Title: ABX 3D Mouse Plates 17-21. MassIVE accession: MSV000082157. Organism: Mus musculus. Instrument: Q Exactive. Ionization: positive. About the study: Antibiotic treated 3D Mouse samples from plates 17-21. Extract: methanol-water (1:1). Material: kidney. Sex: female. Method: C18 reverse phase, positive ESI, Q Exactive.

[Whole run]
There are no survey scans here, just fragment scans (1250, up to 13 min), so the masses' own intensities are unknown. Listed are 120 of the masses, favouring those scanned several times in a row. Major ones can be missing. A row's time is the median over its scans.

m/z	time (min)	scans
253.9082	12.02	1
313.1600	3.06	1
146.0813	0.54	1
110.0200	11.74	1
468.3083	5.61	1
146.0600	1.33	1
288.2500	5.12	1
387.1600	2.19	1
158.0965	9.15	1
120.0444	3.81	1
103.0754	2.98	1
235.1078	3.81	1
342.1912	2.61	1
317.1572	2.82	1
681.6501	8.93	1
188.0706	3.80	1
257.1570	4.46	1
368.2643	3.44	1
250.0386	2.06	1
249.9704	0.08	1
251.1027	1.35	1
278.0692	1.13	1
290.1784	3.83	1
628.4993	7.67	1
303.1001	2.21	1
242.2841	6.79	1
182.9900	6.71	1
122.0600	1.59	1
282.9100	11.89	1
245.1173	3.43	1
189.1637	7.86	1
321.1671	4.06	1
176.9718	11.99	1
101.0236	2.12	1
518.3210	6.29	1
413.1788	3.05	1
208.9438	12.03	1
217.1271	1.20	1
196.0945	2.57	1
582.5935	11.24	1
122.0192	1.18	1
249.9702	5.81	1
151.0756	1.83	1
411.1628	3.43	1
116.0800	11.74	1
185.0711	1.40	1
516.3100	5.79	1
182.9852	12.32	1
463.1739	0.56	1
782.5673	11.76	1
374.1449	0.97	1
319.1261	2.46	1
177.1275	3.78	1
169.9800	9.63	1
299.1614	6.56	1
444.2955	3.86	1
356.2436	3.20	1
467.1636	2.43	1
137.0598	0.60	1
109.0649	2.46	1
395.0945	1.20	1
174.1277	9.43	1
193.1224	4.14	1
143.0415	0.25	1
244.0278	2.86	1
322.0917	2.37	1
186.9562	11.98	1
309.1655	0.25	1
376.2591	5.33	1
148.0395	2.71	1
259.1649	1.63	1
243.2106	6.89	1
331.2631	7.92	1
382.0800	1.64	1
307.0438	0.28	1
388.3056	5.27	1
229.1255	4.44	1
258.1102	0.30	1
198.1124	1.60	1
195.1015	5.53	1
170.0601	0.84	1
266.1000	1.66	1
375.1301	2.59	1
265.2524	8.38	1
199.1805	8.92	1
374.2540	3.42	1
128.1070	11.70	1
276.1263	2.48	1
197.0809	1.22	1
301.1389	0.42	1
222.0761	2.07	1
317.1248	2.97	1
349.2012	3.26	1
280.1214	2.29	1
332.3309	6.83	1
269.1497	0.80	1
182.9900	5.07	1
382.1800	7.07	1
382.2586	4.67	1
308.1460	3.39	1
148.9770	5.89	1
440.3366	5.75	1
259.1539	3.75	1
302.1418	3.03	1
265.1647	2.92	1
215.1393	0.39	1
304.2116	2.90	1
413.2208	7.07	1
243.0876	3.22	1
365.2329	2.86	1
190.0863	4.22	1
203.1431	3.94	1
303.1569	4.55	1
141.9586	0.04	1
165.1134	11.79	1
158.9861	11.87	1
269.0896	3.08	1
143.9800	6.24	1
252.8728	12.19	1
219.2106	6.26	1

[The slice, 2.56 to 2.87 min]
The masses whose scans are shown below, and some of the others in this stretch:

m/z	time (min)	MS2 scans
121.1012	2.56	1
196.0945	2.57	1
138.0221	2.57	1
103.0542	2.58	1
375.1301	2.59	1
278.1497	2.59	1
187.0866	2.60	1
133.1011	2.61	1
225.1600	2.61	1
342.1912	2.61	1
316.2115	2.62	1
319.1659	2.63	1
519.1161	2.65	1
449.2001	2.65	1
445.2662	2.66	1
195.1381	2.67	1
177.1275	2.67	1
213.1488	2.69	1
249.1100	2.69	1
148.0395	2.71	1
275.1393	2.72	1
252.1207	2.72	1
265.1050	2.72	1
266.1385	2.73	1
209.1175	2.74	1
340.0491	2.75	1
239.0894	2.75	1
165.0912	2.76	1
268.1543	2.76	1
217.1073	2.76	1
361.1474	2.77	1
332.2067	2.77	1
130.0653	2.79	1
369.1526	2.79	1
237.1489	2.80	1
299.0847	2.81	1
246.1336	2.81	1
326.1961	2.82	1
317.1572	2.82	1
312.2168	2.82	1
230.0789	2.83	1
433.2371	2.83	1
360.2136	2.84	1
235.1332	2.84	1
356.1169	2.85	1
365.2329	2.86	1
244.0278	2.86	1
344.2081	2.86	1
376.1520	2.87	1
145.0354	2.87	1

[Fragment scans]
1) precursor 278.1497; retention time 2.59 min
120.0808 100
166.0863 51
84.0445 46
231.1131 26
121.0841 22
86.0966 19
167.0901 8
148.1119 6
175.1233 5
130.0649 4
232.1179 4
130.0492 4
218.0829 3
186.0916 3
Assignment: Tentative composition C14H20N3O3+. Estimated probability 0.55.
Peak assignments:
  84.0445 = C4H6NO+
  86.0966 = C5H12N+
  120.0808 = C8H10N+
  130.0649 = C9H8N+
  148.1119 = C10H14N+
  166.0863 = C9H12NO2+
  175.1233 = C11H15N2+
  231.1131 = C13H15N2O2+

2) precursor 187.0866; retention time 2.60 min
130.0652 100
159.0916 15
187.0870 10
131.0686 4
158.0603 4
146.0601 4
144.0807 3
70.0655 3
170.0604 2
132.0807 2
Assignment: C11H11N2O+; most likely C11H10N2O as [M+H]+. No structure assigned. Estimated probability 0.77.
Peak assignments:
  130.0652 = C9H8N+
  158.0603 = C10H8NO+
  159.0916 = C10H11N2+
  187.0870 = C11H11N2O+ (precursor)
Chance of each structure for C11H10N2O [M+H]+:
  16% 1,2,3,9-tetrahydropyrido[3,4-b]indol-4-one, O=C1CNCc2[nH]c3ccccc3c21
  11% C=NC(=O)Cc1c[nH]c2ccccc12 (in silico)
  7% Oxonoreleagnine, OC1=NCCc2c1[nH]c1ccccc21
  7% 1,2,4,9-tetrahydropyrido[3,4-b]indol-3-one, O=C1Cc2c([nH]c3ccccc23)CN1
  4% 2,3-dihydro-1H-pyrazino[1,2-a]indol-4-one, O=C1CNCc2cc3ccccc3n21
  55% none of these

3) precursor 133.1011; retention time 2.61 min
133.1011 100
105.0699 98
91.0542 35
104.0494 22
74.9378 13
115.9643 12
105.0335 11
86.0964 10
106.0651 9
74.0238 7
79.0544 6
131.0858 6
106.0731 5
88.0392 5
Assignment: Neutral losses: C2H4 to 105.0699, C3H6 to 91.0542. Low-mass fragments fit 131.0858 C10H11+, 105.0699 C8H9+, 91.0542 C7H7+, 79.0544 C6H7+. Possible markers: 91.0542 (benzyl or tropylium). No formula scored well. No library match.

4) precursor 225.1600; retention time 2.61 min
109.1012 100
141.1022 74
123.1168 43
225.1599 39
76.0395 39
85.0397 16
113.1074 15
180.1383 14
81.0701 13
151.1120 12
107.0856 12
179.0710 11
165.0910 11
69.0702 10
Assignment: Tentative composition C12H21N2O2+. Estimated probability 0.80.
Peak assignments:
  69.0702 = C5H9+
  76.0395 = C2H6NO2+
  81.0701 = C6H9+
  85.0397 = C3H5N2O+
  107.0856 = C8H11+
  109.1012 = C8H13+
  113.1074 = C6H13N2+
  123.1168 = C9H15+
  141.1022 = C7H13N2O+
  151.1120 = C10H15O+
  165.0910 = C10H13O2+
  180.1383 = C11H18NO+
  225.1599 = C12H21N2O2+ (precursor)
Chance of each structure for C12H20N2O2 [M+H]+:
  5% CC1CC(C)C2C(C1)C2C(=O)NCC(N)=O
  4% COCCC1CCC(C(=O)C=[N+]=[N-])C1(C)C
  4% CC1CCCC2(C)C(C(=O)NCC(N)=O)C12
  87% none of these

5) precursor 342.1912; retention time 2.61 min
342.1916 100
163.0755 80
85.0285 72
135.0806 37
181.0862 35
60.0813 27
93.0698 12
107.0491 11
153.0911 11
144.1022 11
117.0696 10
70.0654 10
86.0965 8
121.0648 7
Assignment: acylcarnitine; CAR 10:3;O2; C17H27NO6; [M+H]+.
Peak assignments:
  60.0813 = C3H10N+
  70.0654 = C4H8N+
  85.0285 = C4H5O2+
  86.0965 = C5H12N+
  93.0698 = C7H9+
  107.0491 = C7H7O+
  117.0696 = C9H9+
  121.0648 = C8H9O+
  135.0806 = C9H11O+
  144.1022 = C7H14NO2+
  153.0911 = C9H13O2+
  163.0755 = C10H11O2+
  181.0862 = C10H13O3+
  342.1916 = C17H28NO6+ (precursor)

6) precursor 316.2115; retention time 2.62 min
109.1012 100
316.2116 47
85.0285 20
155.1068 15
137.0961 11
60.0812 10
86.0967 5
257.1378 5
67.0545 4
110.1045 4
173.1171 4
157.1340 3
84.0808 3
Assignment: The ion is C16H30NO5+. Estimated probability 1.00. Likely class: Fatty Acyls.
Peak assignments:
  60.0812 = C3H10N+
  67.0545 = C5H7+
  85.0285 = C4H5O2+
  86.0967 = C5H12N+
  109.1012 = C8H13+
  137.0961 = C9H13O+
  155.1068 = C9H15O2+
  257.1378 = C13H21O5+
  316.2116 = C16H30NO5+ (precursor)

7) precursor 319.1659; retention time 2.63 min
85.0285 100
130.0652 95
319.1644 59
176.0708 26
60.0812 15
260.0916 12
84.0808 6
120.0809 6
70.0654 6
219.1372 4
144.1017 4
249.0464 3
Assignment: Tentatively C[N+](C)(C)CC(CC(=O)[O-])OC(=O)Cc1c[nH]c2ccccc12 (C17H22N2O4, [M+H]+). Estimated probability 0.62. Likely class: Indoles and derivatives.
Peak assignments:
  60.0812 = C3H10N+
  70.0654 = C4H8N+
  84.0808 = C5H10N+
  85.0285 = C4H5O2+
  120.0809 = C8H10N+
  130.0652 = C9H8N+
  176.0708 = C10H10NO2+
  219.1372 = C14H19O2+
  260.0916 = C14H14NO4+
  319.1644 = C17H23N2O4+ (precursor)
Chance of each structure for C17H22N2O4 [M+H]+:
  62% C[N+](C)(C)CC(CC(=O)[O-])OC(=O)Cc1c[nH]c2ccccc12
  38% none of these

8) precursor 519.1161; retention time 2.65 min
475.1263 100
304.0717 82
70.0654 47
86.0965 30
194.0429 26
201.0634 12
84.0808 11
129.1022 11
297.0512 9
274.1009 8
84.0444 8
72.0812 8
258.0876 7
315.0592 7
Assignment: Tentative composition C20H24N4NaO9S+. Estimated probability 0.51.
Peak assignments:
  70.0654 = C4H8N+
  72.0812 = C4H10N+
  84.0444 = C4H6NO+
  84.0808 = C5H10N+
  86.0965 = C5H12N+
  129.1022 = C6H13N2O+
  194.0429 = C7H9NNaO4+
  201.0634 = C9H10N2NaO2+
  475.1263 = C19H24N4NaO7S+

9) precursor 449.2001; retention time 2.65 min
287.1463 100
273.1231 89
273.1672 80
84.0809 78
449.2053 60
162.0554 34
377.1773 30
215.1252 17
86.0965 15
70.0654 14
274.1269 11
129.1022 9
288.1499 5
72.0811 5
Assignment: Neutral losses: C6H10O5 to 287.1463, C6H8O6 to 273.1672. Low-mass fragments fit 129.1022 C6H13N2O+, 86.0965 C5H12N+, 84.0809 C5H10N+, 70.0654 C4H8N+. Possible markers: 84.0809 (lysine or pipecolate immonium). No formula scored well. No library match.

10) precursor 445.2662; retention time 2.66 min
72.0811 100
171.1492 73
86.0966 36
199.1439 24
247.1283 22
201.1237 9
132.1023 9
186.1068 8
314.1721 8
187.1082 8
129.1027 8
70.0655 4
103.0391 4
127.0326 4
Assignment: C20H37N4O7+; most likely C20H36N4O7 as [M+H]+. No structure assigned. Estimated probability 0.98.
Peak assignments:
  70.0655 = C4H8N+
  72.0811 = C4H10N+
  86.0966 = C5H12N+
  103.0391 = C4H7O3+
  129.1027 = C6H13N2O+
  132.1023 = C6H14NO2+
  171.1492 = C9H19N2O+
  187.1082 = C8H15N2O3+
  199.1439 = C10H19N2O2+
  201.1237 = C9H17N2O3+
  247.1283 = C10H19N2O5+
Chance of each structure for C20H36N4O7 [M+H]+:
  9% CCC(C)C(NC(=O)C(CC(=O)O)NC(=O)C(NC(=O)C(N)C(C)C)C(C)C)C(=O)O (in silico)
  6% CCC(C)C(NC(=O)C(NC(=O)C(N)C(C)C)C(C)C)C(=O)NC(CC(=O)O)C(=O)O
  5% CC(C)CC(NC(=O)C(CC(=O)O)NC(=O)C(NC(=O)C(N)C(C)C)C(C)C)C(=O)O (in silico)
  80% none of these

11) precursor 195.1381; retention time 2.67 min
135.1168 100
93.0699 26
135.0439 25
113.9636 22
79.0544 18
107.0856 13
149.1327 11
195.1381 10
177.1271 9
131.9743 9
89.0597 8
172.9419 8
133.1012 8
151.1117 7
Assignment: The ion is C12H19O2+. Estimated probability 1.00.
Peak assignments:
  79.0544 = C6H7+
  93.0699 = C7H9+
  107.0856 = C8H11+
  133.1012 = C10H13+
  135.1168 = C10H15+
  149.1327 = C11H17+
  151.1117 = C10H15O+
  177.1271 = C12H17O+
  195.1381 = C12H19O2+ (precursor)

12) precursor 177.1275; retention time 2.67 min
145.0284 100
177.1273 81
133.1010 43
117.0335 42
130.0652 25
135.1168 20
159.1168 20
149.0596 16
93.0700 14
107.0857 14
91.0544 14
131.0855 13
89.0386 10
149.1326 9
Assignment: The ion is C12H17O+.

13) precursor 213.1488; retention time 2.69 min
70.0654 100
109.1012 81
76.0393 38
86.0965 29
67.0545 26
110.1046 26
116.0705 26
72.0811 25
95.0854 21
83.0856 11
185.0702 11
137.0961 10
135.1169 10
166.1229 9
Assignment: Low-mass fragments fit 166.1229 C10H16NO+, 137.0961 C9H13O+, 135.1169 C10H15+, 109.1012 C8H13+, 95.0854 C7H11+, 83.0856 C6H11+, 67.0545 C5H7+. No formula scored well. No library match.

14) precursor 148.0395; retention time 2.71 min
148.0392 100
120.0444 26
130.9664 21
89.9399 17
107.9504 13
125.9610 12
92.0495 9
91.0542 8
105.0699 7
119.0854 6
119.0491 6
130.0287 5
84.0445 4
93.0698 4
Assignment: C8H6NO2+; most likely C8H5NO2 as [M+H]+. No structure assigned.

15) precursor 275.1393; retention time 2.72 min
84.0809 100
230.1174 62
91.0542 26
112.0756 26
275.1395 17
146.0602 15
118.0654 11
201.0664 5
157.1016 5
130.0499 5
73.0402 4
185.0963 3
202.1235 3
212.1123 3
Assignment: Tentative composition C15H19N2O3+. Estimated probability 0.70.
Peak assignments:
  73.0402 = C2H5N2O+
  84.0809 = C5H10N+
  91.0542 = C7H7+
  112.0756 = C6H10NO+
  118.0654 = C8H8N+
  130.0499 = C5H8NO3+
  146.0602 = C9H8NO+
  157.1016 = C12H13+
  201.0664 = C11H9N2O2+
  230.1174 = C14H16NO2+
  275.1395 = C15H19N2O3+ (precursor)

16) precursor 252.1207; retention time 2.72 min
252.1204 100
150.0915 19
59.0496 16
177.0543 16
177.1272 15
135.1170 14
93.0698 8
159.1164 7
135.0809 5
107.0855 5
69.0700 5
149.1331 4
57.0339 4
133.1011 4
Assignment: Low-mass fragments fit 107.0855 C8H11+, 93.0698 C7H9+, 69.0700 C5H9+, 59.0496 C3H7O+, 57.0339 C3H5O+. No formula scored well. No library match.

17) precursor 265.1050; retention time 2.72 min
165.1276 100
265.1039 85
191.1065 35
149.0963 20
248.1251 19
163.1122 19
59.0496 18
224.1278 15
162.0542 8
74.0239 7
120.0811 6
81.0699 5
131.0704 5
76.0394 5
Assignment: Tentative composition C12H18NaO5+. Possibly formed in the source. Estimated probability 0.57.
Peak assignments:
  59.0496 = C3H7O+
  81.0699 = C6H9+
  131.0704 = C6H11O3+
  149.0963 = C10H13O+
  163.1122 = C11H15O+
  191.1065 = C12H15O2+
  265.1039 = C12H18NaO5+ (precursor)

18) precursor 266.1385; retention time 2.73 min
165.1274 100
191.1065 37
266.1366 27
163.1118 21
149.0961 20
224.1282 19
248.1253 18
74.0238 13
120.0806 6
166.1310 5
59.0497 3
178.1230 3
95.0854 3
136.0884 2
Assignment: Tentative composition C14H20NO4+. The call may need more than this one scan. Estimated probability 0.82.
Peak assignments:
  74.0238 = C2H4NO2+
  120.0806 = C8H10N+
  149.0961 = C10H13O+
  163.1118 = C11H15O+
  165.1274 = C11H17O+
  191.1065 = C12H15O2+
  224.1282 = C12H18NO3+
  266.1366 = C14H20NO4+ (precursor)

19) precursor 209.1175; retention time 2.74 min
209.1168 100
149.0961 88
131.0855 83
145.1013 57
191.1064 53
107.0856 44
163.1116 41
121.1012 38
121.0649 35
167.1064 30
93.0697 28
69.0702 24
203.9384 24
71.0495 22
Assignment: The ion is C12H17O3+. Estimated probability 1.00.
Peak assignments:
  69.0702 = C5H9+
  71.0495 = C4H7O+
  93.0697 = C7H9+
  107.0856 = C8H11+
  121.0649 = C8H9O+
  121.1012 = C9H13+
  131.0855 = C10H11+
  145.1013 = C11H13+
  149.0961 = C10H13O+
  163.1116 = C11H15O+
  167.1064 = C10H15O2+
  191.1064 = C12H15O2+
  209.1168 = C12H17O3+ (precursor)

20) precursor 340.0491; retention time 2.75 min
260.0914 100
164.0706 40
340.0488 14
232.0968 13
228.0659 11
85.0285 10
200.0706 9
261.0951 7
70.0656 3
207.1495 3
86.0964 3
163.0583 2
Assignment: Tentative composition C14H14NO7S+. Estimated probability 0.75.
Peak assignments:
  85.0285 = C4H5O2+
  164.0706 = C9H10NO2+
  200.0706 = C12H10NO2+
  228.0659 = C13H10NO3+
  232.0968 = C13H14NO3+
  260.0914 = C14H14NO4+
  340.0488 = C14H14NO7S+ (precursor)

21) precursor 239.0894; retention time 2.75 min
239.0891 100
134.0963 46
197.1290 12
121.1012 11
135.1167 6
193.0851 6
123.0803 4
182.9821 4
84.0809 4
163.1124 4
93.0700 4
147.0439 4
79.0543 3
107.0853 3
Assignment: Tentative composition C10H16NaO5+. Another ion of the same compound would help confirm this.

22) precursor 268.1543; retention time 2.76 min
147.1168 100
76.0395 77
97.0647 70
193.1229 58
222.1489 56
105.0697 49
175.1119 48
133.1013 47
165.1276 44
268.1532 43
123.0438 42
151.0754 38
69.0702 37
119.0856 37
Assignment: The ion is C14H22NO4+. Estimated probability 1.00. Likely class: Carboxylic acids and derivatives.
Peak assignments:
  69.0702 = C5H9+
  76.0395 = C2H6NO2+
  97.0647 = C6H9O+
  105.0697 = C8H9+
  119.0856 = C9H11+
  123.0438 = C7H7O2+
  133.1013 = C10H13+
  147.1168 = C11H15+
  151.0754 = C9H11O2+
  165.1276 = C11H17O+
  175.1119 = C12H15O+
  193.1229 = C12H17O2+
  222.1489 = C13H20NO2+
  268.1532 = C14H22NO4+ (precursor)

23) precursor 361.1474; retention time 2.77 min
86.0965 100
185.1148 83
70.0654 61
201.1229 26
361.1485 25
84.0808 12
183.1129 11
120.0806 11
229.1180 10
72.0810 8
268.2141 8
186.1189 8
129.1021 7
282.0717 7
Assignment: Neutral losses: C6H8O6 to 185.1148. Low-mass fragments fit 129.1021 C6H13N2O+, 120.0806 C8H10N+, 86.0965 C5H12N+, 84.0808 C5H10N+, 72.0810 C4H10N+, 70.0654 C4H8N+. Possible markers: 86.0965 (leucine or isoleucine immonium), 70.0654 (proline immonium). No formula scored well. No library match.

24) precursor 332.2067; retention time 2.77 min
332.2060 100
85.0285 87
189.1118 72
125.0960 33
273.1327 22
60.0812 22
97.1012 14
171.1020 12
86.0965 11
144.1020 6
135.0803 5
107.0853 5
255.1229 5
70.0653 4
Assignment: Level 3: CAR 9:1;O2 | C16H29NO6 | [M+H]+.
Peak assignments:
  60.0812 = C3H10N+
  70.0653 = C4H8N+
  85.0285 = C4H5O2+
  86.0965 = C5H12N+
  97.1012 = C7H13+
  107.0853 = C8H11+
  125.0960 = C8H13O+
  135.0803 = C9H11O+
  144.1020 = C7H14NO2+
  171.1020 = C9H15O3+
  189.1118 = C9H17O4+
  255.1229 = C13H19O5+
  273.1327 = C13H21O6+
  332.2060 = C16H30NO6+ (precursor)

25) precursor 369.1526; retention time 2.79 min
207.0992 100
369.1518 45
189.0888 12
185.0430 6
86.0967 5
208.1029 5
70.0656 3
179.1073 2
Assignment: C16H26NaO8+; most likely C16H26O8 as [M+Na]+. No structure assigned. Estimated probability 0.98.
Peak assignments:
  185.0430 = C6H10NaO5+
  189.0888 = C10H14NaO2+
  207.0992 = C10H16NaO3+
  369.1518 = C16H26NaO8+ (precursor)

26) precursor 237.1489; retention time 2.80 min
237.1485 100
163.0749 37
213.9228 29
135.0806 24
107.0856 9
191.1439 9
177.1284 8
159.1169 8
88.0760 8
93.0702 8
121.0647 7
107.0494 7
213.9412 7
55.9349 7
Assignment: The ion is C14H21O3+. Estimated probability 0.99.
Peak assignments:
  93.0702 = C7H9+
  107.0494 = C7H7O+
  107.0856 = C8H11+
  121.0647 = C8H9O+
  135.0806 = C9H11O+
  159.1169 = C12H15+
  163.0749 = C10H11O2+
  177.1284 = C12H17O+
  191.1439 = C13H19O+
  237.1485 = C14H21O3+ (precursor)

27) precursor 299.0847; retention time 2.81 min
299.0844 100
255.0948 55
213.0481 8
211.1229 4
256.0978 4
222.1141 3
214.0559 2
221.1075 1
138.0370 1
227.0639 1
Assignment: Tentative composition C16H15N2O2S+. Estimated probability 0.72.
Peak assignments:
  211.1229 = C14H15N2+
  213.0481 = C12H9N2S+
  255.0948 = C15H15N2S+
  299.0844 = C16H15N2O2S+ (precursor)

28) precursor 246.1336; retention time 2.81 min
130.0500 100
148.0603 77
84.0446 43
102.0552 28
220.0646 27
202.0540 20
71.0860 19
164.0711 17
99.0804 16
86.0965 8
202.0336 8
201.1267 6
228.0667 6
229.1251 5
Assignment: C11H20NO5+; most likely C11H19NO5 as [M+H]+. No structure assigned. Estimated probability 0.96. Likely class: Carboxylic acids and derivatives.
Peak assignments:
  71.0860 = C5H11+
  84.0446 = C4H6NO+
  86.0965 = C5H12N+
  99.0804 = C6H11O+
  102.0552 = C4H8NO2+
  130.0500 = C5H8NO3+
  148.0603 = C5H10NO4+
  164.0711 = C9H10NO2+

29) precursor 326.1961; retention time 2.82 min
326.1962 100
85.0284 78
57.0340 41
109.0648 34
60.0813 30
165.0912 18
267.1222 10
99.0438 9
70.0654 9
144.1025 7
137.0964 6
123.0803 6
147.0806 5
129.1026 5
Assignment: CAR 10:3;O, C17H27NO5, [M+H]+; acylcarnitine by its class-specific fragments. Only the carbons, unsaturation and extra oxygens of the chain are known.
Peak assignments:
  57.0340 = C3H5O+
  60.0813 = C3H10N+
  70.0654 = C4H8N+
  85.0284 = C4H5O2+
  99.0438 = C5H7O2+
  109.0648 = C7H9O+
  123.0803 = C8H11O+
  137.0964 = C9H13O+
  144.1025 = C7H14NO2+
  147.0806 = C10H11O+
  165.0912 = C10H13O2+
  267.1222 = C14H19O5+
  326.1962 = C17H28NO5+ (precursor)

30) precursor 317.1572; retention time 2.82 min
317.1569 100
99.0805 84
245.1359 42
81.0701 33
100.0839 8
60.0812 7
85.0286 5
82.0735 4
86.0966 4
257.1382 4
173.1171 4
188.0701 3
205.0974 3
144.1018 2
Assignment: Low-mass fragments fit 99.0805 C6H11O+, 86.0966 C5H12N+, 85.0286 C4H5O2+, 81.0701 C6H9+, 60.0812 C3H10N+. Tentative formulas, best first: C13H26NaO7+, score 0.49. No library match.

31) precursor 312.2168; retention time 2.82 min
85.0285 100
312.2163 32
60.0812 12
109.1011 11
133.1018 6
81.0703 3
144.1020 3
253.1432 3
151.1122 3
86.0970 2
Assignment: [M+H]+ of CAR 10:2, C17H29NO4 (rule-based lipid annotation).
Peak assignments:
  60.0812 = C3H10N+
  85.0285 = C4H5O2+
  109.1011 = C8H13+
  133.1018 = C10H13+
  312.2163 = C17H30NO4+ (precursor)

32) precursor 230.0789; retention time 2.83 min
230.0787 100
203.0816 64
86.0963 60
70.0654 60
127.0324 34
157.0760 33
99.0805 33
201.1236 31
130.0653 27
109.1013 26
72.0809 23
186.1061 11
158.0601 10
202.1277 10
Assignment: Low-mass fragments fit 157.0760 C10H9N2+, 130.0653 C9H8N+, 99.0805 C6H11O+, 86.0963 C5H12N+, 72.0809 C4H10N+, 70.0654 C4H8N+. Possible markers: 130.0653 (indole methylene), 86.0963 (leucine or isoleucine immonium), 70.0654 (proline immonium). No formula scored well. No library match.

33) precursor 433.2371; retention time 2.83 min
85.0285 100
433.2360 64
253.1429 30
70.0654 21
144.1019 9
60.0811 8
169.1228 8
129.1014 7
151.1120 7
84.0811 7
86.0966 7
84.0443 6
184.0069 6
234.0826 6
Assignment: Tentative formulas, best first: C20H37N2O6S+, score 0.60. The first would be C20H36N2O6S as [M+H]+. If C20H37N2O6S+: fragment formulas: 253.1429 C14H21O4+, 184.0069 C7H6NO3S+, 169.1228 C10H17O2+, 151.1120 C10H15O+, 144.1019 C7H14NO2+, 129.1014 C6H13N2O+, 86.0966 C5H12N+, 85.0285 C4H5O2+, 84.0811 C5H10N+, 84.0443 C4H6NO+, 70.0654 C4H8N+, 60.0811 C3H10N+. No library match.

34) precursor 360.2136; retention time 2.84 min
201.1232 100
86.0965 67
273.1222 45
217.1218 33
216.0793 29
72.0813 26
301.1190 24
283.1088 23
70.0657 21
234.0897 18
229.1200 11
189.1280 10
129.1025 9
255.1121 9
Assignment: Tentative composition C16H30N3O6+. The call may need more than this one scan. Estimated probability 0.61.
Peak assignments:
  70.0657 = C4H8N+
  72.0813 = C4H10N+
  86.0965 = C5H12N+
  129.1025 = C6H13N2O+
  189.1280 = C13H17O+
  201.1232 = C9H17N2O3+
  217.1218 = C14H17O2+
  229.1200 = C13H15N3O+•
  234.0897 = C13H14O4+•

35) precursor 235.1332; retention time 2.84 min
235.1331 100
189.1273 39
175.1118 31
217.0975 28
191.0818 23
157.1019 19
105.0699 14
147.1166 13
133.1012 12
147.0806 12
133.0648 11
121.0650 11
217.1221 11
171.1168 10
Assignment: The ion is C14H19O3+. Estimated probability 1.00.
Peak assignments:
  105.0699 = C8H9+
  121.0650 = C8H9O+
  133.0648 = C9H9O+
  133.1012 = C10H13+
  147.0806 = C10H11O+
  147.1166 = C11H15+
  157.1019 = C12H13+
  171.1168 = C13H15+
  175.1118 = C12H15O+
  189.1273 = C13H17O+
  217.1221 = C14H17O2+
  235.1331 = C14H19O3+ (precursor)

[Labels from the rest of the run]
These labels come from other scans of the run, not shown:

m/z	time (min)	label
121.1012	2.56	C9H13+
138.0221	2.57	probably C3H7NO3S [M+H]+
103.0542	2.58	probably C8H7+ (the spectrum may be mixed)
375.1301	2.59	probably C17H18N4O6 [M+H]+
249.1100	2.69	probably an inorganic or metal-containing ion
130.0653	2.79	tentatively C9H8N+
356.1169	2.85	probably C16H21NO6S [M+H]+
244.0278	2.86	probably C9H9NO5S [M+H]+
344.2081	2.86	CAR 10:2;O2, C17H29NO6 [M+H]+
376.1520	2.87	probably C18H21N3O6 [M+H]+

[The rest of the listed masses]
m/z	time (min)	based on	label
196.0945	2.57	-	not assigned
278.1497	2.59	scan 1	tentatively C14H20N3O3+
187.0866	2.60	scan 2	probably C11H10N2O [M+H]+
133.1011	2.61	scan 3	not assigned
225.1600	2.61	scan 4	tentatively C12H21N2O2+
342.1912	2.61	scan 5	CAR 10:3;O2, C17H27NO6 [M+H]+
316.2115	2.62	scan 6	C16H30NO5+
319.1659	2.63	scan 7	tentatively C[N+](C)(C)CC(CC(=O)[O-])OC(=O)Cc1c[nH]c2ccccc12, C17H22N2O4 [M+H]+
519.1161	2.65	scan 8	tentatively C20H24N4NaO9S+
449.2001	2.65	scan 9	not assigned
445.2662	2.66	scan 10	probably C20H36N4O7 [M+H]+
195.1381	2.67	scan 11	C12H19O2+
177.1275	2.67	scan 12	probably C12H17O+
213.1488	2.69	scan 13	not assigned
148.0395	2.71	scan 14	probably C8H5NO2 [M+H]+
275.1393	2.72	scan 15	tentatively C15H19N2O3+
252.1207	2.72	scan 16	not assigned
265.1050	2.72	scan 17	tentatively C12H18NaO5+
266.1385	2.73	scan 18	tentatively C14H20NO4+
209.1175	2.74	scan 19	C12H17O3+
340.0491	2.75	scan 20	tentatively C14H14NO7S+
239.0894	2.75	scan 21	tentatively C10H16NaO5+
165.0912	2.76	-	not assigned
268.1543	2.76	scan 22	C14H22NO4+
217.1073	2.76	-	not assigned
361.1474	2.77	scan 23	not assigned
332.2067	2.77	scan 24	CAR 9:1;O2, C16H29NO6 [M+H]+
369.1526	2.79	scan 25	probably C16H26O8 [M+Na]+
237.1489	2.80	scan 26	C14H21O3+
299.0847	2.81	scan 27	tentatively C16H15N2O2S+
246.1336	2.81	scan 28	probably C11H19NO5 [M+H]+
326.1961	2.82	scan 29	CAR 10:3;O, C17H27NO5 [M+H]+
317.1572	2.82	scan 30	not assigned
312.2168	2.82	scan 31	CAR 10:2, C17H29NO4 [M+H]+
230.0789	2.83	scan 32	not assigned
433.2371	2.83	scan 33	not assigned
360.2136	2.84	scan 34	tentatively C16H30N3O6+
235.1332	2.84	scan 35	C14H19O3+
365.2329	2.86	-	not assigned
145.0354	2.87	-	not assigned